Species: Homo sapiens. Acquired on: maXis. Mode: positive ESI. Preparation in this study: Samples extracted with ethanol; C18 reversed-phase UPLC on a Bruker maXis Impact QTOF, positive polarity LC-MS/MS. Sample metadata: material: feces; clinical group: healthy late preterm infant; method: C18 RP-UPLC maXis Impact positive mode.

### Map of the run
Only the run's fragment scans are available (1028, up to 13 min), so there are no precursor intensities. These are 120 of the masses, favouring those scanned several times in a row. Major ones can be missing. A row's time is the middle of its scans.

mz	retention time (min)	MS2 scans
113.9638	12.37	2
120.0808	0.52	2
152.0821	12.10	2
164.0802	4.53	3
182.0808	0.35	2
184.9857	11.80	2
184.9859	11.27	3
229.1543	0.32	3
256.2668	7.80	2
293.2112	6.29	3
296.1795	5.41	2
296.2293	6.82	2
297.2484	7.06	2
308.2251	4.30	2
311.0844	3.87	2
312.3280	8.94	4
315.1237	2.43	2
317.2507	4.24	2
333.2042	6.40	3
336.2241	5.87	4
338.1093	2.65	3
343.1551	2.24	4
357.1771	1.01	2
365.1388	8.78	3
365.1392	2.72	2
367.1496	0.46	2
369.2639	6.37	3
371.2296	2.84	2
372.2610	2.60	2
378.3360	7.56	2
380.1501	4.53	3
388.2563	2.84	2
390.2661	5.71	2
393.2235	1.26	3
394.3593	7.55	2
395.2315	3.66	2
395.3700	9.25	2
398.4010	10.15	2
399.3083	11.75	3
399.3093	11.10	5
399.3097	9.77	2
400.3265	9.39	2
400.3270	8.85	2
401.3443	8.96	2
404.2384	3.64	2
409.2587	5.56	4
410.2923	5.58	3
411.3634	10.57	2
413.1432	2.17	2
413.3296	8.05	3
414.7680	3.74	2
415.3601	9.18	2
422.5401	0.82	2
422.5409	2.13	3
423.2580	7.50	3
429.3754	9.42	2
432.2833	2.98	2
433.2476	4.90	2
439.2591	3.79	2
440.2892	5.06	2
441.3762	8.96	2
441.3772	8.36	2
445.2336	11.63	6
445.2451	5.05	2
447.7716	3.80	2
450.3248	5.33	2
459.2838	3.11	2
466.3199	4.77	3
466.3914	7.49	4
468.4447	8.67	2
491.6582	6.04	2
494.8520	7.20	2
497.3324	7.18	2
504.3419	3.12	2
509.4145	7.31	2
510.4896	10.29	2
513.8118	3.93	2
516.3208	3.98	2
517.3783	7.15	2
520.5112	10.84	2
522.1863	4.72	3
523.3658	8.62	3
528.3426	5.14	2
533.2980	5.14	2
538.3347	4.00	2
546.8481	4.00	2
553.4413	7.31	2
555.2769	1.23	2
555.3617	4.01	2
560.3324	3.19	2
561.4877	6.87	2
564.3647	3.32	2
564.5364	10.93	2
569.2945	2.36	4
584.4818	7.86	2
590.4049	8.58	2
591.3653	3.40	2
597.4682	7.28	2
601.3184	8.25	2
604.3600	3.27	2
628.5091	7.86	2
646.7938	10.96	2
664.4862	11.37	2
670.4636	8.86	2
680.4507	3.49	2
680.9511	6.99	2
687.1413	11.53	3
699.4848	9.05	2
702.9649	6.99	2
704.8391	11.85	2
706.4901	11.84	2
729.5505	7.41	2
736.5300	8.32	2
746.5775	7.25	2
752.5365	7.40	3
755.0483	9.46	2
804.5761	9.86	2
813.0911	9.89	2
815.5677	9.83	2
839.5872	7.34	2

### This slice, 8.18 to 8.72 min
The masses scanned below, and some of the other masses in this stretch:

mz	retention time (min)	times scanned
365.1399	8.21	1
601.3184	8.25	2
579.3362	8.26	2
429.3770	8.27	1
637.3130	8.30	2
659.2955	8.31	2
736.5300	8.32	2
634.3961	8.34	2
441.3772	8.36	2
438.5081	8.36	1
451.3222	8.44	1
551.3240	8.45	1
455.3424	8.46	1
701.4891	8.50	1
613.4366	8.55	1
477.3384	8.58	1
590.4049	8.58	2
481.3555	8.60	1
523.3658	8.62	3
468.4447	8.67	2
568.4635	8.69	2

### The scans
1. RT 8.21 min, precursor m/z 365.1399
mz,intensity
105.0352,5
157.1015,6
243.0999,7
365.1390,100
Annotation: Ion C20H22NaO5+, likely [M+Na]+ of C20H22O5; structure open. A better scan would help confirm this. (p = 0.71).
Peak assignments: 365.1390 precursor; 157.1015 C12H13+; 105.0352 C7H5O+

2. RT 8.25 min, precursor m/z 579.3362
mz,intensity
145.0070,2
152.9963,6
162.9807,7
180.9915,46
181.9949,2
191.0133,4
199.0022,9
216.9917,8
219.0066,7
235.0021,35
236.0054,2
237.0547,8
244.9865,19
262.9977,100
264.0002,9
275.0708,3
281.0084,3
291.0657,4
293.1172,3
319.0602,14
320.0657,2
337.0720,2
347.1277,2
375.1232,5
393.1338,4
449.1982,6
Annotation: Best ion formula, uncertain: C28H52O10P+. A better scan would help confirm this.

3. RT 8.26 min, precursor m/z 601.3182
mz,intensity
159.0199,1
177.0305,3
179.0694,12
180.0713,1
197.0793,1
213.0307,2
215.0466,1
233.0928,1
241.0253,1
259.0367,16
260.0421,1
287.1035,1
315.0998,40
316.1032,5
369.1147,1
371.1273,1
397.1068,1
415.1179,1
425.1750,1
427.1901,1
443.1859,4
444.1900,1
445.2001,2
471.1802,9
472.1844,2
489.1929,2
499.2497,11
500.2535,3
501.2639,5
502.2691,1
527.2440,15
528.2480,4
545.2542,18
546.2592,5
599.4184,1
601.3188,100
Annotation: Ion C28H51NaO10P+, likely [M+Na]+ of C28H51O10P; structure open. A better scan would help confirm this. (p = 0.78).
Peak assignments: 601.3188 precursor; 545.2542 C24H43NaO10P+ (C4H8 lost); 527.2440 C24H41NaO9P+ (C4H10O lost); 471.1802 C20H33NaO9P+ (C8H18O lost)

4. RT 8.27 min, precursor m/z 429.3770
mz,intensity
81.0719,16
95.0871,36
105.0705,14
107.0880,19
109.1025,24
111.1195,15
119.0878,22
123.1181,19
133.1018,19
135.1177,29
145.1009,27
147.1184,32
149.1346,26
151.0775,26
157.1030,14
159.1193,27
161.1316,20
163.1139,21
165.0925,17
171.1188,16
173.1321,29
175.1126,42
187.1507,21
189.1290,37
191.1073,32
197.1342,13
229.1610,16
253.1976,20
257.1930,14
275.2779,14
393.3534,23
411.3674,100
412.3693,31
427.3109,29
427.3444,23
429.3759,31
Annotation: Best ion formula, uncertain: C29H49O2+. (p = 0.87).
Peak assignments: 429.3759 precursor; 411.3674 C29H47O+ (H2O lost); 393.3534 C29H45+ (2 H2O lost); 257.1930 C18H25O+ (C11H24O lost); 229.1610 C16H21O+; 197.1342 C15H17+; 191.1073 C12H15O2+; 189.1290 C13H17O+; 187.1507 C14H19+; 175.1126 C12H15O+; 173.1321 C13H17+; 171.1188 C13H15+; 165.0925 C10H13O2+; 163.1139 C11H15O+; 161.1316 C12H17+; 159.1193 C12H15+; 157.1030 C12H13+; 151.0775 C9H11O2+; 149.1346 C11H17+; 147.1184 C11H15+; 145.1009 C11H13+; 135.1177 C10H15+; 133.1018 C10H13+; 123.1181 C9H15+; 119.0878 C9H11+; 109.1025 C8H13+; 105.0705 C8H9+; 95.0871 C7H11+; 81.0719 C6H9+

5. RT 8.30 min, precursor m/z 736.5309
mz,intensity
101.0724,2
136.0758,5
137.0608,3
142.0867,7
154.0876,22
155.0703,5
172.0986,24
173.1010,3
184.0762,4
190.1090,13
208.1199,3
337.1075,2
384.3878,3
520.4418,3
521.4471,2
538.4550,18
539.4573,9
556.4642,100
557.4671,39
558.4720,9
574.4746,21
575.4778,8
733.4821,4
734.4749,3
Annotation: Ion C38H74NO12+, likely [M+H]+ of C38H73NO12; structure open. (p = 0.81).
Peak assignments: 574.4746 C32H64NO7+ (C6H10O5 lost); 556.4642 C32H62NO6+ (C6H12O6 lost); 538.4550 C32H60NO5+ (C6H14O7 lost); 190.1090 C8H16NO4+; 184.0762 C12H10NO+; 172.0986 C8H14NO3+; 155.0703 C8H11O3+; 154.0876 C8H12NO2+; 142.0867 C7H12NO2+; 136.0758 C8H10NO+
Candidates for C38H73NO12 [M+H]+, with the chance of each: CCCCCCCCCCCCCCCCCCCCCCC(O)C(=O)NC(COC1OC(CO)C(O)C(O)C1O)C(O)C(O)CCCC(=O)O (in silico) 0.13; something else 0.87

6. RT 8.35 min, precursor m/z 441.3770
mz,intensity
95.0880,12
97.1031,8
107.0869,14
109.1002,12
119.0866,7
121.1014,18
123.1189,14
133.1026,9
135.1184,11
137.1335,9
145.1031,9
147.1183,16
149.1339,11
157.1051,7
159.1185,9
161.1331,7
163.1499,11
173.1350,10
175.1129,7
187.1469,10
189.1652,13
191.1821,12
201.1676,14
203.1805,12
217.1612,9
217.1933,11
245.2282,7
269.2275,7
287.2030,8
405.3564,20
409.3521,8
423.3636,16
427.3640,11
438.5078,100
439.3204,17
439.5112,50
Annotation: The ion is C30H49O2+. A better scan would help confirm this.

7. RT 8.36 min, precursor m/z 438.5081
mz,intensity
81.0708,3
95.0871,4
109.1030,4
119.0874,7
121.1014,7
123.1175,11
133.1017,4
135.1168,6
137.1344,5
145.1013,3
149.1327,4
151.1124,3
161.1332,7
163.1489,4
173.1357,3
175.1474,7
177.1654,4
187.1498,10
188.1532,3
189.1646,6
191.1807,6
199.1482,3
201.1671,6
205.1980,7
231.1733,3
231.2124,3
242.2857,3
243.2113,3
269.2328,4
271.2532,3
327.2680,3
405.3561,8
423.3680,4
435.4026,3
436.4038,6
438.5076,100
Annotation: By mass alone: 137.1344 C10H17+, 109.1030 C8H13+, 95.0871 C7H11+, 81.0708 C6H9+.

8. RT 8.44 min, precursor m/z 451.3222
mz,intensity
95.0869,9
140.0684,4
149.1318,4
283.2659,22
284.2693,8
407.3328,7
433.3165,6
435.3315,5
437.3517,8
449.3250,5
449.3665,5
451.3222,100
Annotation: Best ion formula, uncertain: C30H43O3+. A better scan would help confirm this. (p = 0.71).
Peak assignments: 451.3222 precursor; 433.3165 C30H41O2+ (H2O lost); 407.3328 C29H43O+ (CO2 lost); 283.2659 C18H35O2+ (C12H8O lost); 149.1318 C11H17+; 95.0869 C7H11+

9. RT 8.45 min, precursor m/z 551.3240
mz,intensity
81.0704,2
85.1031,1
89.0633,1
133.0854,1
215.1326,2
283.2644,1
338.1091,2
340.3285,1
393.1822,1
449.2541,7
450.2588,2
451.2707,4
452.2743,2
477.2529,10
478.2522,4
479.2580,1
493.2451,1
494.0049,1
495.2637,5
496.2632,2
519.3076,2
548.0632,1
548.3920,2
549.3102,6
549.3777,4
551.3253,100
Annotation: Best ion formula, uncertain: C33H44FN2O4+. A better scan would help confirm this. (p = 0.70).
Peak assignments: 551.3253 precursor; 519.3076 C32H40FN2O3+ (CH4O lost); 495.2637 C29H36FN2O4+ (C4H8 lost); 477.2529 C29H34FN2O3+ (C4H10O lost); 451.2707 C29H36FO3+ (C4H8N2O lost); 449.2541 C29H34FO3+ (C4H10N2O lost); 393.1822 C23H25N2O4+ (C10H19F lost); 283.2644 C18H35O2+; 85.1031 C6H13+; 81.0704 C6H9+
Candidates for C33H43FN2O4 [M+H]+, with the chance of each: Cc1nc2c(cc(C3CCC(C)(C)CC3)n2C)c(-c2cc(F)c3c(c2C)CCCO3)c1C(OC(C)(C)C)C(=O)O 0.27; something else 0.73

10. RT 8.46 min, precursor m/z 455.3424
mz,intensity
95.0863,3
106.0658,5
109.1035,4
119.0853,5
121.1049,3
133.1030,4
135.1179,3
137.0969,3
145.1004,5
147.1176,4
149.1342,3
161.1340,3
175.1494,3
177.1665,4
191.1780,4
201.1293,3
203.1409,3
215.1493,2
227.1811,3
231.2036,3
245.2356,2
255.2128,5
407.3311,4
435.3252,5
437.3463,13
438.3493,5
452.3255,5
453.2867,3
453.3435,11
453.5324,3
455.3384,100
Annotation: By mass alone: 149.1342 C11H17+, 135.1179 C10H15+, 109.1035 C8H13+.

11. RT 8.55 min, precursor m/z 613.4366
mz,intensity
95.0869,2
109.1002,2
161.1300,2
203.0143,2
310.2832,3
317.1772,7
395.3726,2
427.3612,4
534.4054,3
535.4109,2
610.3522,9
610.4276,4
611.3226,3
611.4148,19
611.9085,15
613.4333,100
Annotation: Best ion formula, uncertain: C32H62NaO9+. This ion alone may not settle the call.

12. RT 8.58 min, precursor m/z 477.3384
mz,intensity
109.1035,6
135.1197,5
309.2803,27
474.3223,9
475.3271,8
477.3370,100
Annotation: Best ion formula, uncertain: C30H46NaO3+. This ion alone may not settle the call. (p = 0.73).
Peak assignments: 477.3370 precursor; 109.1035 C8H13+

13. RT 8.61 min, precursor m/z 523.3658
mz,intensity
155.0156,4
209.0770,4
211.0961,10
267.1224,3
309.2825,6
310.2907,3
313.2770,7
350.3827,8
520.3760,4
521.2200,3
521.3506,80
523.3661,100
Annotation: Best ion formula, uncertain: C28H52NaO7+.

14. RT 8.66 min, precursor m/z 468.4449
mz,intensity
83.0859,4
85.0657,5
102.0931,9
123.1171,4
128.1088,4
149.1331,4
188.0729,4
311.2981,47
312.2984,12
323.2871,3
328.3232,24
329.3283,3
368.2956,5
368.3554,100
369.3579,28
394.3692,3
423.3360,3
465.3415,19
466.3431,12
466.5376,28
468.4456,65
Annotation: Tentatively CCCCCCCCCCCCCCCCCC(=O)OCCN1C(C)(C)CC(O)CC1(C)C or a related isomer (C29H57NO3, [M+H]+). (p = 0.56). Class: Fatty Acyls. A better scan would help confirm this.
Peak assignments: 468.4456 precursor; 368.3554 C23H46NO2+ (C6H12O lost); 328.3232 C20H42NO2+ (C9H16O lost); 311.2981 C20H39O2+ (C9H19NO lost); 149.1331 C11H17+; 128.1088 C7H14NO+; 123.1171 C9H15+; 102.0931 C5H12NO+; 85.0657 C5H9O+

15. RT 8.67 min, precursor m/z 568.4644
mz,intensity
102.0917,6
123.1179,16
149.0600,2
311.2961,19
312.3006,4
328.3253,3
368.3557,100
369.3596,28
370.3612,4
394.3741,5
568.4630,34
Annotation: Ion C33H62NO6+, likely [M+H]+ of C33H61NO6; structure open. (p = 0.88).
Peak assignments: 568.4630 precursor; 394.3741 C25H48NO2+ (C8H14O4 lost); 368.3557 C23H46NO2+; 311.2961 C20H39O2+; 123.1179 C9H15+; 102.0917 C5H12NO+
Candidates for C33H61NO6 [M+H]+, with the chance of each: CCCCCCCCCCCCCCCCCC(=O)OCCN1C(C)(C)CC(OC(=O)CCC(=O)O)CC1(C)C (in silico) 0.22; something else 0.78

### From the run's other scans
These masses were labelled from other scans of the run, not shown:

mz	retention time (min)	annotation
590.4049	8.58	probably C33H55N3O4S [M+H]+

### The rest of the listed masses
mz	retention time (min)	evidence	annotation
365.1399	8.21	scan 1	probably C20H22O5 [M+Na]+
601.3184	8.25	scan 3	probably C28H51O10P [M+Na]+
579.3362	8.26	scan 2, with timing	probably [M+H]+ of the molecule that gives 601.3184 (C28H51O10P)
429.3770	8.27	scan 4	tentatively C29H49O2+
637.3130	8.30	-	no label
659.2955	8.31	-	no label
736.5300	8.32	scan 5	probably C38H73NO12 [M+H]+
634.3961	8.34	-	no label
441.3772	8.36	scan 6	probably C30H49O2+
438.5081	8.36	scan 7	no label
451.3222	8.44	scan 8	tentatively C30H43O3+
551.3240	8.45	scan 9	tentatively C33H44FN2O4+
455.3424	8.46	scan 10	no label
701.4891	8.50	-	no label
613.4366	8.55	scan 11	tentatively C32H62NaO9+
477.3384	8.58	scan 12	tentatively C30H46NaO3+
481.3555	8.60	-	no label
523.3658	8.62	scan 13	tentatively C28H52NaO7+
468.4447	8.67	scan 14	tentatively CCCCCCCCCCCCCCCCCC(=O)OCCN1C(C)(C)CC(O)CC1(C)C or an isomer, C29H57NO3 [M+H]+, usually a lab contaminant
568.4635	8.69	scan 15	probably C33H61NO6 [M+H]+

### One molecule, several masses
- At 8.25 min, 2 masses probably come from one molecule, C28H51O10P: 601.3184 [M+Na]+ and 579.3362 [M+H]+.